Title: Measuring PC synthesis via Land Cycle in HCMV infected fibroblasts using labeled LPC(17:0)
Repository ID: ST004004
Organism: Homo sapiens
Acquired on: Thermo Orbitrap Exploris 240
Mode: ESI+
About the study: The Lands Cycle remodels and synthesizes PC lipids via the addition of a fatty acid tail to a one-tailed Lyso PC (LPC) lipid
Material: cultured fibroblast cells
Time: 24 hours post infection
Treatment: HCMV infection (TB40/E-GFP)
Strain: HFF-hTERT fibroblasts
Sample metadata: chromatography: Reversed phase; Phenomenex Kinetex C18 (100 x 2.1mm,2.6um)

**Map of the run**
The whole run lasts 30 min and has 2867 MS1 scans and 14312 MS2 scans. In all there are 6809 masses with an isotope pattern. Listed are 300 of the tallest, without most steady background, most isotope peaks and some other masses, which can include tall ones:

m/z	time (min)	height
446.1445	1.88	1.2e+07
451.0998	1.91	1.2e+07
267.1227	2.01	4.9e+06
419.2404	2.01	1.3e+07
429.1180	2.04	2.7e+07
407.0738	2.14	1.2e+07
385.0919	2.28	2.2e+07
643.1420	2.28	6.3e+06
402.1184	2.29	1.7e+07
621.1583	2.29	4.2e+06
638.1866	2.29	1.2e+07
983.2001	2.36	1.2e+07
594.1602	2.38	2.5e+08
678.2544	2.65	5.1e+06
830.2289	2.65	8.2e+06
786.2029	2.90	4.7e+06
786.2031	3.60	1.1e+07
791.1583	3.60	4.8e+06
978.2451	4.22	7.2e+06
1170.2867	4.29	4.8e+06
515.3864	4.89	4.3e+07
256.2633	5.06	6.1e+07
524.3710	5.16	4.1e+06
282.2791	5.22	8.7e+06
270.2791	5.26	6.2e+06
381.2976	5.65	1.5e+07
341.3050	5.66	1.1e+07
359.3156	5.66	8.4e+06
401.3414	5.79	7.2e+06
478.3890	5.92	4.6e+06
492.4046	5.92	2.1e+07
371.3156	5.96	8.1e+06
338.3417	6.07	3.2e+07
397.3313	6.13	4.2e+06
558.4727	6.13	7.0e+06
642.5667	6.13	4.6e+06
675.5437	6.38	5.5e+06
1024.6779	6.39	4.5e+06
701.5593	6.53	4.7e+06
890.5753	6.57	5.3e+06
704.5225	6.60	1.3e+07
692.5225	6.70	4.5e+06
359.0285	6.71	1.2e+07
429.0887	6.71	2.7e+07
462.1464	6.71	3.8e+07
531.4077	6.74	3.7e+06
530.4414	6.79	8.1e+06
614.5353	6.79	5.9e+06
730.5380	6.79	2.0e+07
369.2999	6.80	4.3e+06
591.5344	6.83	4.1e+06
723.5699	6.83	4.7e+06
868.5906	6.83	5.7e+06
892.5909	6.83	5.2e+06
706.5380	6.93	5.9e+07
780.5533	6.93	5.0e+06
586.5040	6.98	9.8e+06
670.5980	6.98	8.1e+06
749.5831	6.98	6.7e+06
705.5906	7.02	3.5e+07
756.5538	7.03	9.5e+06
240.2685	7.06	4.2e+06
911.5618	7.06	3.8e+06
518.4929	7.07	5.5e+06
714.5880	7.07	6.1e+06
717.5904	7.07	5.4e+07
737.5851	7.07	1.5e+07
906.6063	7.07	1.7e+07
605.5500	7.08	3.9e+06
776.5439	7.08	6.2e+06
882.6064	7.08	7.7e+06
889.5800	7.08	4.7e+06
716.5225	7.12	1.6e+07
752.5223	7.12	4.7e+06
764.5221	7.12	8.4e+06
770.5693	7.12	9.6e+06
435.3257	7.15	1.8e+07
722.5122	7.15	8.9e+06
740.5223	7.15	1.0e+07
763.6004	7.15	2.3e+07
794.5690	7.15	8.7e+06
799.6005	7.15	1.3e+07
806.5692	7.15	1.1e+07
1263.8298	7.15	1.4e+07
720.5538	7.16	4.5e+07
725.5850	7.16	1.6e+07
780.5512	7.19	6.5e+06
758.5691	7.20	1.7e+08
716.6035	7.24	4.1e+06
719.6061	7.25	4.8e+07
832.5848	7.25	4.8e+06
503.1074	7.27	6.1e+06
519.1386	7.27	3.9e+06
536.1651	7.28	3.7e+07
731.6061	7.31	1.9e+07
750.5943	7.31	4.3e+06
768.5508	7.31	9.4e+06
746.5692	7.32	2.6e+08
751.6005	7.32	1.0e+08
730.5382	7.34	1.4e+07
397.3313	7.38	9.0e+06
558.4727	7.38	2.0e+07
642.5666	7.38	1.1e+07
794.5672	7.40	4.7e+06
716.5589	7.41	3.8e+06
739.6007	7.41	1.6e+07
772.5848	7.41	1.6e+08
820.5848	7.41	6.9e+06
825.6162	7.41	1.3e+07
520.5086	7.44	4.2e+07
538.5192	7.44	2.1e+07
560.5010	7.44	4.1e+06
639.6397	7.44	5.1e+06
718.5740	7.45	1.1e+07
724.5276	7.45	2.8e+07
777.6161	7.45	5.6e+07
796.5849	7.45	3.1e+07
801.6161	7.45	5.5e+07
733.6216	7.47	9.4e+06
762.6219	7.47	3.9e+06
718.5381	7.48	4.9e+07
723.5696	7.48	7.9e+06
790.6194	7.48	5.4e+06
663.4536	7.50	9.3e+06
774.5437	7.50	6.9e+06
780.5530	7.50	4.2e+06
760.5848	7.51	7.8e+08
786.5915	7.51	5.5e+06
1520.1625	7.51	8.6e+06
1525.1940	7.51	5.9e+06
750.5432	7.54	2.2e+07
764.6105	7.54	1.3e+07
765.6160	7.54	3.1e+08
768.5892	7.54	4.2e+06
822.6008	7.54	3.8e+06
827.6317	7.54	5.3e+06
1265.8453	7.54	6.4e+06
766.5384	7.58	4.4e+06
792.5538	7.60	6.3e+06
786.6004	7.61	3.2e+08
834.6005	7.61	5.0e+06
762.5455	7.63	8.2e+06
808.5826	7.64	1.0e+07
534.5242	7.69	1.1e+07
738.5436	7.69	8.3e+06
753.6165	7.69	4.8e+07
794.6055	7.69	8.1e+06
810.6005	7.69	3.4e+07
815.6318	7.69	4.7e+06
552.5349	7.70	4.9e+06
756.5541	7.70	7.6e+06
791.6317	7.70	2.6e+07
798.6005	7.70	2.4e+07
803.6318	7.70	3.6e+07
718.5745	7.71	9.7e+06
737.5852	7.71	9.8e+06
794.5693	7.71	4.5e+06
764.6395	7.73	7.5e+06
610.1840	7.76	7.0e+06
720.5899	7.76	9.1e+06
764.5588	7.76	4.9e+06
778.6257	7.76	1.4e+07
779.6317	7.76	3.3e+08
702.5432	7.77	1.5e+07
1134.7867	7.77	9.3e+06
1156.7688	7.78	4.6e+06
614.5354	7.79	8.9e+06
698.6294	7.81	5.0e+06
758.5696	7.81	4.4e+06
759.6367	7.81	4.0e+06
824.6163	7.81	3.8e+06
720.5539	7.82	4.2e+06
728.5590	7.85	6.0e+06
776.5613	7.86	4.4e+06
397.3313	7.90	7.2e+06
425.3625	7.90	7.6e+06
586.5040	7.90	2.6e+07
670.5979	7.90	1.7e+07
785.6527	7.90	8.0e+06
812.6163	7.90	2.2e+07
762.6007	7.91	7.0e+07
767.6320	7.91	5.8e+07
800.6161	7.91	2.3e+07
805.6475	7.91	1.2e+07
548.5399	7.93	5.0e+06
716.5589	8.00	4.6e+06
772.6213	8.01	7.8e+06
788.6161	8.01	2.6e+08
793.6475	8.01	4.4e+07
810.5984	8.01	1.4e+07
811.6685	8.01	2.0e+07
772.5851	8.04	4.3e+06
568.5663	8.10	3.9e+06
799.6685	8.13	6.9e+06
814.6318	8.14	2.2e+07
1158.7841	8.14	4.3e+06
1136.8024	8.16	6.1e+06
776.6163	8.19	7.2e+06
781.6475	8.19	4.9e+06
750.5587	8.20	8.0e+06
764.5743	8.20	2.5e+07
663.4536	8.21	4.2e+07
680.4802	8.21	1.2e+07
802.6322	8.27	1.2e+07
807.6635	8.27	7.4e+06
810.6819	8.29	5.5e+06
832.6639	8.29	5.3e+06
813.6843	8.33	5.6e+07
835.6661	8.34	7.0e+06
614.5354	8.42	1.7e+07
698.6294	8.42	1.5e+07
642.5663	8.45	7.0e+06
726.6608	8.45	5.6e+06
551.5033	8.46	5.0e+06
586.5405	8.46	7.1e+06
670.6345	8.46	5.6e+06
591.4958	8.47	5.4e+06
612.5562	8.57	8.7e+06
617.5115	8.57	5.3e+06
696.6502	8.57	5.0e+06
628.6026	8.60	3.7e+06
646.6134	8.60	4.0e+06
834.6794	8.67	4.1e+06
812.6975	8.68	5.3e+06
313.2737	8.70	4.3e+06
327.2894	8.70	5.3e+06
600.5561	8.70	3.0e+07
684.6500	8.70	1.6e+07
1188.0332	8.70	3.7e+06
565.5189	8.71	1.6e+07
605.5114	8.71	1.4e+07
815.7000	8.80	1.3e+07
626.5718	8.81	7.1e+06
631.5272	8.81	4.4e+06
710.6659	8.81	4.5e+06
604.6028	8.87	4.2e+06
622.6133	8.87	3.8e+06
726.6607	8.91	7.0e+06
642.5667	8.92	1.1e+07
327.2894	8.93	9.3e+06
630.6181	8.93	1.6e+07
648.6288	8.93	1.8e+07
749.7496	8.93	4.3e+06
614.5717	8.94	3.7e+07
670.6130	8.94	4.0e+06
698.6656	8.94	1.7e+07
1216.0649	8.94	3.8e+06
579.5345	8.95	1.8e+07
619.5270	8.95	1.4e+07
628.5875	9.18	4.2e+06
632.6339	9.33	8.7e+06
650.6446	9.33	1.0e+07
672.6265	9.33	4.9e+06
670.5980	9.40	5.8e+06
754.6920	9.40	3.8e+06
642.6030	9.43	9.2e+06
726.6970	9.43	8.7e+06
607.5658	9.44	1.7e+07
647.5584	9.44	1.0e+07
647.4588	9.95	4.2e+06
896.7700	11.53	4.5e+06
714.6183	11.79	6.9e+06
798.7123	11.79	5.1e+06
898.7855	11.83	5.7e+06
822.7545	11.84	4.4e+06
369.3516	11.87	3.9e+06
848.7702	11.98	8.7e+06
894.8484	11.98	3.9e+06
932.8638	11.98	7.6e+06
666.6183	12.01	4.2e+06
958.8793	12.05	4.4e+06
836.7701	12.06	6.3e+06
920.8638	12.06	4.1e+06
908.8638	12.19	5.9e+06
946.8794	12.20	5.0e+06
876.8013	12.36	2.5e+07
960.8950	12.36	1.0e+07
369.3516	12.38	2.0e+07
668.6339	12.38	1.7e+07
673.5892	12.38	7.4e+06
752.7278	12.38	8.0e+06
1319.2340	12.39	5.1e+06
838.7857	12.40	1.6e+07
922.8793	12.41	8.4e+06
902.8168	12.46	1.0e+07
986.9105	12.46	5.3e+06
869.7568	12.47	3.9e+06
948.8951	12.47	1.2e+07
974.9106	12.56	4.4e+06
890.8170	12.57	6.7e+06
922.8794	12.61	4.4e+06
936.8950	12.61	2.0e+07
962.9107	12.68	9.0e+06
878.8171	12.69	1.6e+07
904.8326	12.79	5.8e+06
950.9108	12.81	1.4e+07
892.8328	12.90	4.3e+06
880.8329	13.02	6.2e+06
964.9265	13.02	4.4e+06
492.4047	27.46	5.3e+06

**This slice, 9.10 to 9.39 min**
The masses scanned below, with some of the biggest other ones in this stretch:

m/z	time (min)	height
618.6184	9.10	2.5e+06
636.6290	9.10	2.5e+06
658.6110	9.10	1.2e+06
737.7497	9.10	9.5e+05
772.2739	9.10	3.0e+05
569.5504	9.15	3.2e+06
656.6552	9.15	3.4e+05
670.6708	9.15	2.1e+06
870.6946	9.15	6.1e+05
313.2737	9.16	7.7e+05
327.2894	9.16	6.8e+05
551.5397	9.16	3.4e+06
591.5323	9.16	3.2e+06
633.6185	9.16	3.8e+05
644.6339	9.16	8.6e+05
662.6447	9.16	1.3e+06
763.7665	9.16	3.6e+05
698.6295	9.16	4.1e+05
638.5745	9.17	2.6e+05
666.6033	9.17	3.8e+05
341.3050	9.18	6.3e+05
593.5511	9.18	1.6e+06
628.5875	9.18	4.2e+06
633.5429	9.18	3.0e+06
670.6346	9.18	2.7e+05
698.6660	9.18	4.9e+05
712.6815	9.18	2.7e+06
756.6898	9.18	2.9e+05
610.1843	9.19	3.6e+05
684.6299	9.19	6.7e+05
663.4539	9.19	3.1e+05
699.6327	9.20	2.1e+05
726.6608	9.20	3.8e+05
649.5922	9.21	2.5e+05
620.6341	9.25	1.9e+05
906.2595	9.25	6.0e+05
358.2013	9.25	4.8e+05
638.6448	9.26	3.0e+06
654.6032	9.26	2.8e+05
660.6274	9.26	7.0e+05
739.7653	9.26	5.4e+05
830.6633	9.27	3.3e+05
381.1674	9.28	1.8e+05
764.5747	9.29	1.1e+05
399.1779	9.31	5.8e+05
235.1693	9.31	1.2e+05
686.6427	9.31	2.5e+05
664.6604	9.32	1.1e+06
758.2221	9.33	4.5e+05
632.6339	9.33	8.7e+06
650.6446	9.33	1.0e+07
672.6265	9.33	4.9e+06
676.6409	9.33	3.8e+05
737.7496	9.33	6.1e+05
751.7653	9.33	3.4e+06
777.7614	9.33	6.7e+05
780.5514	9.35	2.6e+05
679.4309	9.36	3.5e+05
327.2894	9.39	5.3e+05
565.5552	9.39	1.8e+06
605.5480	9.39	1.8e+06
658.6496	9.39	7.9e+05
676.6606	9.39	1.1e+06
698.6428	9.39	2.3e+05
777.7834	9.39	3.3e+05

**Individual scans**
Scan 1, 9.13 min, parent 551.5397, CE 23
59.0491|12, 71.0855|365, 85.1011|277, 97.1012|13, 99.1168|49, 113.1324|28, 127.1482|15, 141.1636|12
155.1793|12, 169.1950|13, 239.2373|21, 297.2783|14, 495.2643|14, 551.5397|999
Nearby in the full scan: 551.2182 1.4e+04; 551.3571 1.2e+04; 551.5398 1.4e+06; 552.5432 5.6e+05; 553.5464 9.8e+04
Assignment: The ion is C36H71O3+. Another ion of the same compound would help confirm this.
Peak assignments:
551.5397 = C36H71O3+ (precursor)
239.2373 = C16H31O+
113.1324 = C8H17+
99.1168 = C7H15+
85.1011 = C6H13+
71.0855 = C5H11+

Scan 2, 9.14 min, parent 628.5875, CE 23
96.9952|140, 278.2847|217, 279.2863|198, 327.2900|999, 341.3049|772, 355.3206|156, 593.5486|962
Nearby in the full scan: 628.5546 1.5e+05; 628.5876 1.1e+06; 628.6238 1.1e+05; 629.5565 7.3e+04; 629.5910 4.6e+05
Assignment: The ion is C38H78NO5+. Class: Glycerolipids.
Peak assignments:
593.5486 = C38H73O4+ (H2O + NH3 lost)
355.3206 = C22H43O3+
341.3049 = C21H41O3+
327.2900 = C20H39O3+
278.2847 = C19H36N+

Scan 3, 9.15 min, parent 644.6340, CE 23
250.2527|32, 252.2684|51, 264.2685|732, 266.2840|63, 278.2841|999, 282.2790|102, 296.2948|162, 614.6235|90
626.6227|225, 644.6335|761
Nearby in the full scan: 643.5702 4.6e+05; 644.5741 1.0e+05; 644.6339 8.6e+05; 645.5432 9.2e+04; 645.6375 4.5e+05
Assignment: The ion is C43H82NO2+.
Peak assignments:
644.6335 = C43H82NO2+ (precursor)
626.6227 = C43H80NO+ (H2O lost)
614.6235 = C42H80NO+ (CH2O lost)
296.2948 = C19H38NO+
282.2790 = C18H36NO+
278.2841 = C19H36N+
266.2840 = C18H36N+
264.2685 = C18H34N+
252.2684 = C17H34N+

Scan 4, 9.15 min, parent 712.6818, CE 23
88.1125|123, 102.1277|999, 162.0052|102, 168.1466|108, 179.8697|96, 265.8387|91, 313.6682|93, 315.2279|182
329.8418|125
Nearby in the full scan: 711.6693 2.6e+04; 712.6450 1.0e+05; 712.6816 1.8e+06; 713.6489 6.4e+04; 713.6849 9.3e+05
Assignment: Ion C44H90NO5+, likely [M+H]+ of C44H89NO5; structure open. A better scan would help confirm this.
Peak assignments:
102.1277 = C6H16N+
88.1125 = C5H14N+

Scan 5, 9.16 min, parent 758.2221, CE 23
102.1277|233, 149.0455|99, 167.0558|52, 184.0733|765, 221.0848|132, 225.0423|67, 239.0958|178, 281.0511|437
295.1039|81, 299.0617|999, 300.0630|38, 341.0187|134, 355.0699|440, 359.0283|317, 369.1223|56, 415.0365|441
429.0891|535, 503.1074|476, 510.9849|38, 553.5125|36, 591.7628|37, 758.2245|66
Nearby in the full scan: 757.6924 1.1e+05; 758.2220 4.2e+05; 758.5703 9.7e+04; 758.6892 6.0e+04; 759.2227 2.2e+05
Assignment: Formula: undetermined. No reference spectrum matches.

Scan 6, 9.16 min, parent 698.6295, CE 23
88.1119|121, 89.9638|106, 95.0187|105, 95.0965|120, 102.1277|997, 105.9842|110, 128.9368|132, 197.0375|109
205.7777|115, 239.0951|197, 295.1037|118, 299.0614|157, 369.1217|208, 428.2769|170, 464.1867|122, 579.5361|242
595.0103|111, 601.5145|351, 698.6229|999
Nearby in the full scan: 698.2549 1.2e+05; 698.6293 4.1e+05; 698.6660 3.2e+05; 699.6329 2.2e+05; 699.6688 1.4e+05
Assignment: Formula: undetermined. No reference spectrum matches. The spectrum may be mixed.

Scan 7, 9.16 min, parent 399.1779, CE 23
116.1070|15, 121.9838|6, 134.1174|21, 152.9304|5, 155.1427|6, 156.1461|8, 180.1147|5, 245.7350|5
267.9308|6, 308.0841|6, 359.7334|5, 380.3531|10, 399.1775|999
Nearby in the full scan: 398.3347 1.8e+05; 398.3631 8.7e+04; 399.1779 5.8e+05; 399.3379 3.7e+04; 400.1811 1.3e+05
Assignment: Formula: undetermined. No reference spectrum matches.

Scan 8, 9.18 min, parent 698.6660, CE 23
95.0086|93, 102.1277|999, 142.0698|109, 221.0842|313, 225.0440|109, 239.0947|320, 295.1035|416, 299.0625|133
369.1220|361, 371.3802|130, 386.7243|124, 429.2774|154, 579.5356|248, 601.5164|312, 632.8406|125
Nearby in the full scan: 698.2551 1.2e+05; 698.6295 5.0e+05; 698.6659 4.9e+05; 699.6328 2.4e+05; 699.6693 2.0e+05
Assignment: Tentative composition C43H88NO5+. The spectrum may be mixed.

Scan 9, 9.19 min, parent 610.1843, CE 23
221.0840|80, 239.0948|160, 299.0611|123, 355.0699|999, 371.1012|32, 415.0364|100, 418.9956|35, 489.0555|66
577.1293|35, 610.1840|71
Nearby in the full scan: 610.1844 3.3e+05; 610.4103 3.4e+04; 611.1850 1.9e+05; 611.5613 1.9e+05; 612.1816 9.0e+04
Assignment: Reads as siloxane background ion.

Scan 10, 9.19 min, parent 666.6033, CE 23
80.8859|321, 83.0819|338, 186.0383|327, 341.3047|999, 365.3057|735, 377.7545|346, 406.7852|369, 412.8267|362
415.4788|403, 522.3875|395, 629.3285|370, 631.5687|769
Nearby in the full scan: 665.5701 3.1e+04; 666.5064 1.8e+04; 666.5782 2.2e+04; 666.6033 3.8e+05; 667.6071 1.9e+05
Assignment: diacylglycerol; DG 18:0_20:2; C41H76O5; [M+NH4]+. Chain lengths come from the fragments; sn-positions and double-bond positions are open.
Peak assignments:
365.3057 = C23H41O3+
341.3047 = C21H41O3+

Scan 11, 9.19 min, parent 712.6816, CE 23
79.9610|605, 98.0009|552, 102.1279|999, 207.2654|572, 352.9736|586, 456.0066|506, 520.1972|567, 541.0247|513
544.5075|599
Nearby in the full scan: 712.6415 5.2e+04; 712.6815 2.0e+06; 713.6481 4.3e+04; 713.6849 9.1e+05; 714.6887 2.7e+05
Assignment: The ion is C44H90NO5+. A better scan would help confirm this. Much of the strong signal is not assigned to this ion.

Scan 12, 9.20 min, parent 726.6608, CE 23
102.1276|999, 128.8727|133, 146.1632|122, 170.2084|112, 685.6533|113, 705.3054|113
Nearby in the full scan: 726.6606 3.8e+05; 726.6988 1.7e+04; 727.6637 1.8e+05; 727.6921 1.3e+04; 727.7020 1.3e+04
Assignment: Tentative composition C44H88NO6+.

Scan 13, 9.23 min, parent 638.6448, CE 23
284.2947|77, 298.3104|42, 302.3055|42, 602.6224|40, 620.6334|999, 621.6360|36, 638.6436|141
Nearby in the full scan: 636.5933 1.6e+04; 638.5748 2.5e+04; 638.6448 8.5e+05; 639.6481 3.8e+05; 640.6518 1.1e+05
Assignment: The ion is C41H84NO3+. Class: Sphingolipids.
Peak assignments:
638.6436 = C41H84NO3+ (precursor)
620.6334 = C41H82NO2+ (H2O lost)
302.3055 = C18H40NO2+
298.3104 = C19H40NO+
284.2947 = C18H38NO+

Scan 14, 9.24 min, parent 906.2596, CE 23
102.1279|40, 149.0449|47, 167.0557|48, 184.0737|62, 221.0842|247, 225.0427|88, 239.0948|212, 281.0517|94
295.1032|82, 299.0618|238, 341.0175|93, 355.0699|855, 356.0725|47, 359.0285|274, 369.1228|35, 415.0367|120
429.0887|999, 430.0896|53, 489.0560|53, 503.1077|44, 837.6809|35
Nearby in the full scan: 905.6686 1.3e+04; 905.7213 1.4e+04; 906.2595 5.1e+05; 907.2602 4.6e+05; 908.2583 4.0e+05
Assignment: Reads as siloxane background ion.

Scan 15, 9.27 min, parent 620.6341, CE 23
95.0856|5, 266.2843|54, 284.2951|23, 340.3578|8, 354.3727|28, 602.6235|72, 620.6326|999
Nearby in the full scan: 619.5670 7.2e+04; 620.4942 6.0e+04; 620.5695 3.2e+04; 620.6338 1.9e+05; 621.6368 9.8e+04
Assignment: Elutes with scan 13, and the two masses fit one molecule, C41H83NO3, as [M+H]+ there and [M+H-H2O]+ here. That would make the ion C41H82NO2+.
Peak assignments:
620.6326 = C41H82NO2+ (precursor)
602.6235 = C41H80NO+ (H2O lost)
354.3727 = C23H48NO+
340.3578 = C22H46NO+
284.2951 = C18H38NO+
266.2843 = C18H36N+
95.0856 = C7H11+

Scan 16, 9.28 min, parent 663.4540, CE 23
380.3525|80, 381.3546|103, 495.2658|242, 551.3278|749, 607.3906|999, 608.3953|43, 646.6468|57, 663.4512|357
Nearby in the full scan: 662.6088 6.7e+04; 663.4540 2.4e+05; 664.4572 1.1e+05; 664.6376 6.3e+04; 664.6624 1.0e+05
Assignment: [M+H]+ of C42H63O4P, probably Tris(2,4-di-tert-butylphenyl)phosphate, CC(C)(C)c1ccc(OP(=O)(Oc2ccc(C(C)(C)C)cc2C(C)(C)C)Oc2ccc(C(C)(C)C)cc2C(C)(C)C)c(C(C)(C)C)c1. Class: Organic phosphoric acids and derivatives.
Peak assignments:
663.4512 = C42H64O4P+ (precursor)
607.3906 = C38H56O4P+ (C4H8 lost)
551.3278 = C34H48O4P+
495.2658 = C30H40O4P+
Possible structures for C42H63O4P [M+H]+ (probability):
Tris(2,4-di-tert-butylphenyl)phosphate, CC(C)(C)c1ccc(OP(=O)(Oc2ccc(C(C)(C)C)cc2C(C)(C)C)Oc2ccc(C(C)(C)C)cc2C(C)(C)C)c(C(C)(C)C)c1 0.78
other 0.22

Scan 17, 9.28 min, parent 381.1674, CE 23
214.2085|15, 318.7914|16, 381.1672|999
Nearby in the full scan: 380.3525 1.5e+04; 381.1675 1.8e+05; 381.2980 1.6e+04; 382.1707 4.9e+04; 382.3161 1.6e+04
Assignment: Tentative composition C21H26NaO5+. Another ion of the same compound would help confirm this.

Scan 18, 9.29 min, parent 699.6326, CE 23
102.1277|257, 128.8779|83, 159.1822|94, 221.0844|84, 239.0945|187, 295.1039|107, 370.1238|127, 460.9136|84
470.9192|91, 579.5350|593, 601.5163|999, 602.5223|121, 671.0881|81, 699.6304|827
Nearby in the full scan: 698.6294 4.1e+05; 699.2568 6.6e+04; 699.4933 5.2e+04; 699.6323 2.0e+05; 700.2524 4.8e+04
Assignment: Tentative composition C42H84NO6+. The selected precursor is its M+1 isotope peak.

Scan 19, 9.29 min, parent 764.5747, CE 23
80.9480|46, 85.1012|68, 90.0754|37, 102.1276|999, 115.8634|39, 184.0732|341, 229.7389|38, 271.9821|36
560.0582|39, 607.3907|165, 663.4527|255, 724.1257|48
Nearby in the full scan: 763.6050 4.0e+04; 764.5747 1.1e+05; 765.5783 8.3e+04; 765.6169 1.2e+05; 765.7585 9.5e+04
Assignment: Formula: undetermined. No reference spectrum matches.

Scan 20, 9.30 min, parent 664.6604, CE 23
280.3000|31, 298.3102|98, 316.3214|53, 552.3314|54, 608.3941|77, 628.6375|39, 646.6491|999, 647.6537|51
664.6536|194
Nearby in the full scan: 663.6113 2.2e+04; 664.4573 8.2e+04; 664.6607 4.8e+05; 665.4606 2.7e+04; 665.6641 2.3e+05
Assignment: Tentatively the lipid Cer 43:1;O2 (C43H85NO3, [M+H]+).
Peak assignments:
664.6536 = C43H86NO3+ (precursor)
646.6491 = C43H84NO2+ (H2O lost)
316.3214 = C19H42NO2+
298.3102 = C19H40NO+

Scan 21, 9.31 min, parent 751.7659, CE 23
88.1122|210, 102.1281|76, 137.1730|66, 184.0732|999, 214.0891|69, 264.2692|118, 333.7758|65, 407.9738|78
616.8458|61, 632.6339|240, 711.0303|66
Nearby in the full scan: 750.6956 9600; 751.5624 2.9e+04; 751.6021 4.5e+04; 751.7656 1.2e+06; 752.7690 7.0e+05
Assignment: Formula: undetermined. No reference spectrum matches.

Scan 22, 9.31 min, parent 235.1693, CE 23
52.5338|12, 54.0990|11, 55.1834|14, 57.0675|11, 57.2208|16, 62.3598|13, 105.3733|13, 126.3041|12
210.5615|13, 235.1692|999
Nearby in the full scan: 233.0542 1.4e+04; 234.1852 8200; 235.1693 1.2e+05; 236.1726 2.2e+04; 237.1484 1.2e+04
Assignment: Tentative composition C15H23O2+. A better scan would help confirm this.

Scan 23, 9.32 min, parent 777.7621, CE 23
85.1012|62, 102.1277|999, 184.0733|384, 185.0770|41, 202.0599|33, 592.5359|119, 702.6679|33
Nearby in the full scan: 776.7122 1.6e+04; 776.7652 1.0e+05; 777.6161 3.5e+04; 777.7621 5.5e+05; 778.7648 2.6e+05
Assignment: Formula: undetermined. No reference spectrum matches.

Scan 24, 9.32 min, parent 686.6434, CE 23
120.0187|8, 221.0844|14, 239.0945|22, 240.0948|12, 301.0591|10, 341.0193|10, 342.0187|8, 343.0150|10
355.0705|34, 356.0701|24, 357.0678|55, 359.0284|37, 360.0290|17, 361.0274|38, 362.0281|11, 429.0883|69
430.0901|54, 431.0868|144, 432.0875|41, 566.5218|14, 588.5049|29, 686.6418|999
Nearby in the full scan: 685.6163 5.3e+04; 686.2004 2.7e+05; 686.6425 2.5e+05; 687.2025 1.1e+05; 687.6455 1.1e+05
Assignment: Appears at about the same time as scan 20, and the two masses fit one molecule, C43H85NO3, as [M+H]+ there and [M+Na]+ here. So this ion is probably C43H85NNaO3+.

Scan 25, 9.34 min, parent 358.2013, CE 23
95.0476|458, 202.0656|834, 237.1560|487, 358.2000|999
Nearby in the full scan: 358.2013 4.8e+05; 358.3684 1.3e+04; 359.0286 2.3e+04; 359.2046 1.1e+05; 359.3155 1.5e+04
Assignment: Tentative composition C21H28NO4+. A better scan would help confirm this.

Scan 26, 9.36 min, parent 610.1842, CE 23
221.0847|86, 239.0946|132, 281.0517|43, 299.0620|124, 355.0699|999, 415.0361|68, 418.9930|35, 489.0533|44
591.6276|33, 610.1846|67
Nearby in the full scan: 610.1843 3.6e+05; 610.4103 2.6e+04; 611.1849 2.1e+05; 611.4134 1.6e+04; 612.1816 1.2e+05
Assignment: Reads as siloxane background ion.

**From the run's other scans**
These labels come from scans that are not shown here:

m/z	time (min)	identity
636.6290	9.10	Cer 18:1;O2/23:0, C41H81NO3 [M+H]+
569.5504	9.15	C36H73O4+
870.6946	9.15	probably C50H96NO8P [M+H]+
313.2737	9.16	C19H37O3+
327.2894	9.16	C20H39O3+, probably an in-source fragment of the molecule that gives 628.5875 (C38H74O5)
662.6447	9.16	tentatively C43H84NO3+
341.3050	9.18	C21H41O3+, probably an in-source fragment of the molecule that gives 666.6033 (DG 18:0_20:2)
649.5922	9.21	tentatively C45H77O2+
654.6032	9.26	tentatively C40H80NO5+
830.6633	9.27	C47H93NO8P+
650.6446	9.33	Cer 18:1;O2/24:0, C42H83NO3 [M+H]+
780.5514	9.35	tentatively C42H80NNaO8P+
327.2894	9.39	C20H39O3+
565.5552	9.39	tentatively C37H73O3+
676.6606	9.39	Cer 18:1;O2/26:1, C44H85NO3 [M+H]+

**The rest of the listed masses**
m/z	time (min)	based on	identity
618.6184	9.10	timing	probably [M+H-H2O]+ of the molecule that gives 636.6290 (Cer 18:1;O2/23:0)
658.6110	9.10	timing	probably [M+Na]+ of the molecule that gives 636.6290 (Cer 18:1;O2/23:0)
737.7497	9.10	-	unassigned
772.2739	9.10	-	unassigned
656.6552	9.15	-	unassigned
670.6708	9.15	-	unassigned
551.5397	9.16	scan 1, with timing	probably [M+H-H2O]+ of the molecule that gives 569.5504 (C36H72O4)
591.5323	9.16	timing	probably [M+Na]+ of the molecule that gives 569.5504 (C36H72O4)
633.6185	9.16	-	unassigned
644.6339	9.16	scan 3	C43H82NO2+
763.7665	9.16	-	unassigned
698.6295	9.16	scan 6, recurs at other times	unassigned (perhaps background, or a peak's tail)
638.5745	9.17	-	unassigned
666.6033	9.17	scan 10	DG 18:0_20:2, C41H76O5 [M+NH4]+
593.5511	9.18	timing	probably [M+H-H2O]+ of the molecule that gives 628.5875 (C38H74O5)
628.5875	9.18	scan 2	C38H78NO5+, which with 633.5429, 593.5511 and 327.2894 fits [M+NH4]+ of C38H74O5
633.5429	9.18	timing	probably [M+Na]+ of the molecule that gives 628.5875 (C38H74O5)
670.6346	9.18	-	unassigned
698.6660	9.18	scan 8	tentatively C43H88NO5+ (the spectrum may be mixed)
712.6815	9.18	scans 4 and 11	probably C44H89NO5 [M+H]+
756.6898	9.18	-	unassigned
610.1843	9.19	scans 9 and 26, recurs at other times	probably a siloxane background ion (perhaps background, or a peak's tail)
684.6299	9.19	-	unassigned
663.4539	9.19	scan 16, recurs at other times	likely Tris(2,4-di-tert-butylphenyl)phosphate, C42H63O4P [M+H]+, usually a lab contaminant (perhaps background, or a peak's tail)
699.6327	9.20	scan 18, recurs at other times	perhaps an isotope peak of C42H84NO6+ (perhaps background, or a peak's tail)
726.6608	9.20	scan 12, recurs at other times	tentatively C44H88NO6+ (perhaps background, or a peak's tail)
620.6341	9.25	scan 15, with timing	probably [M+H-H2O]+ of the molecule that gives 638.6448 (C41H83NO3)
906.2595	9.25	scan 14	probably a siloxane background ion
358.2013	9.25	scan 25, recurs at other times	tentatively C21H28NO4+ (perhaps background, or a peak's tail)
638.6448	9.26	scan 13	C41H84NO3+, which with 660.6274 and 620.6341 fits [M+H]+ of C41H83NO3
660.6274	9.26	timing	probably [M+Na]+ of the molecule that gives 638.6448 (C41H83NO3)
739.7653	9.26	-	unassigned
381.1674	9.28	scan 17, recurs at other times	tentatively C21H26NaO5+ (perhaps background, or a peak's tail)
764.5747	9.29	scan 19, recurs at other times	unassigned (perhaps background, or a peak's tail)
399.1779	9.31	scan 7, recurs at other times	unassigned (perhaps background, or a peak's tail)
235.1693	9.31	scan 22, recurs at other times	tentatively C15H23O2+ (perhaps background, or a peak's tail)
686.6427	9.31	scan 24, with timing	probably [M+Na]+ of the molecule that gives 664.6604 (tentatively Cer 43:1;O2)
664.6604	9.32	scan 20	tentatively Cer 43:1;O2, C43H85NO3 [M+H]+
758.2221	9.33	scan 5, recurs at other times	unassigned (perhaps background, or a peak's tail)
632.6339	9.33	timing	probably [M+H-H2O]+ of the molecule that gives 650.6446 (Cer 18:1;O2/24:0)
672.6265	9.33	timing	probably [M+Na]+ of the molecule that gives 650.6446 (Cer 18:1;O2/24:0)
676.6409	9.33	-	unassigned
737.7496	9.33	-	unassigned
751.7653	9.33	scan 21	unassigned
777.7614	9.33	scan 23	unassigned
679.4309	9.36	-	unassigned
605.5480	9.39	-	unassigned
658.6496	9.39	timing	probably [M+H-H2O]+ of the molecule that gives 676.6606 (Cer 18:1;O2/26:1)
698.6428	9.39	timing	probably [M+Na]+ of the molecule that gives 676.6606 (Cer 18:1;O2/26:1)
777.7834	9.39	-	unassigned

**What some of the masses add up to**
- At 9.10 min, 3 masses probably come from one molecule, Cer 18:1;O2/23:0 (C41H81NO3): 636.6290 [M+H]+, 658.6110 [M+Na]+ and 618.6184 [M+H-H2O]+.
- At 9.15 min, 3 masses probably come from one molecule, C36H72O4: 569.5504 [M+H]+, 591.5323 [M+Na]+ and 551.5397 [M+H-H2O]+.
- At 9.17 min, 2 masses probably come from one molecule, DG 18:0_20:2 (C41H76O5): 666.6033 [M+NH4]+ and 341.3050 fragment.
- At 9.18 min, 4 masses probably come from one molecule, C38H74O5: 628.5875 [M+NH4]+, 633.5429 [M+Na]+, 593.5511 [M+H-H2O]+ and 327.2894 fragment.
- At 9.26 min, 3 masses probably come from one molecule, C41H83NO3: 638.6448 [M+H]+, 660.6274 [M+Na]+ and 620.6341 [M+H-H2O]+.
- At 9.32 min, 2 masses probably come from one molecule, tentatively Cer 43:1;O2 (C43H85NO3): 664.6604 [M+H]+ and 686.6427 [M+Na]+.
- At 9.33 min, 3 masses probably come from one molecule, Cer 18:1;O2/24:0 (C42H83NO3): 650.6446 [M+H]+, 672.6265 [M+Na]+ and 632.6339 [M+H-H2O]+.
- At 9.39 min, 3 masses probably come from one molecule, Cer 18:1;O2/26:1 (C44H85NO3): 676.6606 [M+H]+, 698.6428 [M+Na]+ and 658.6496 [M+H-H2O]+.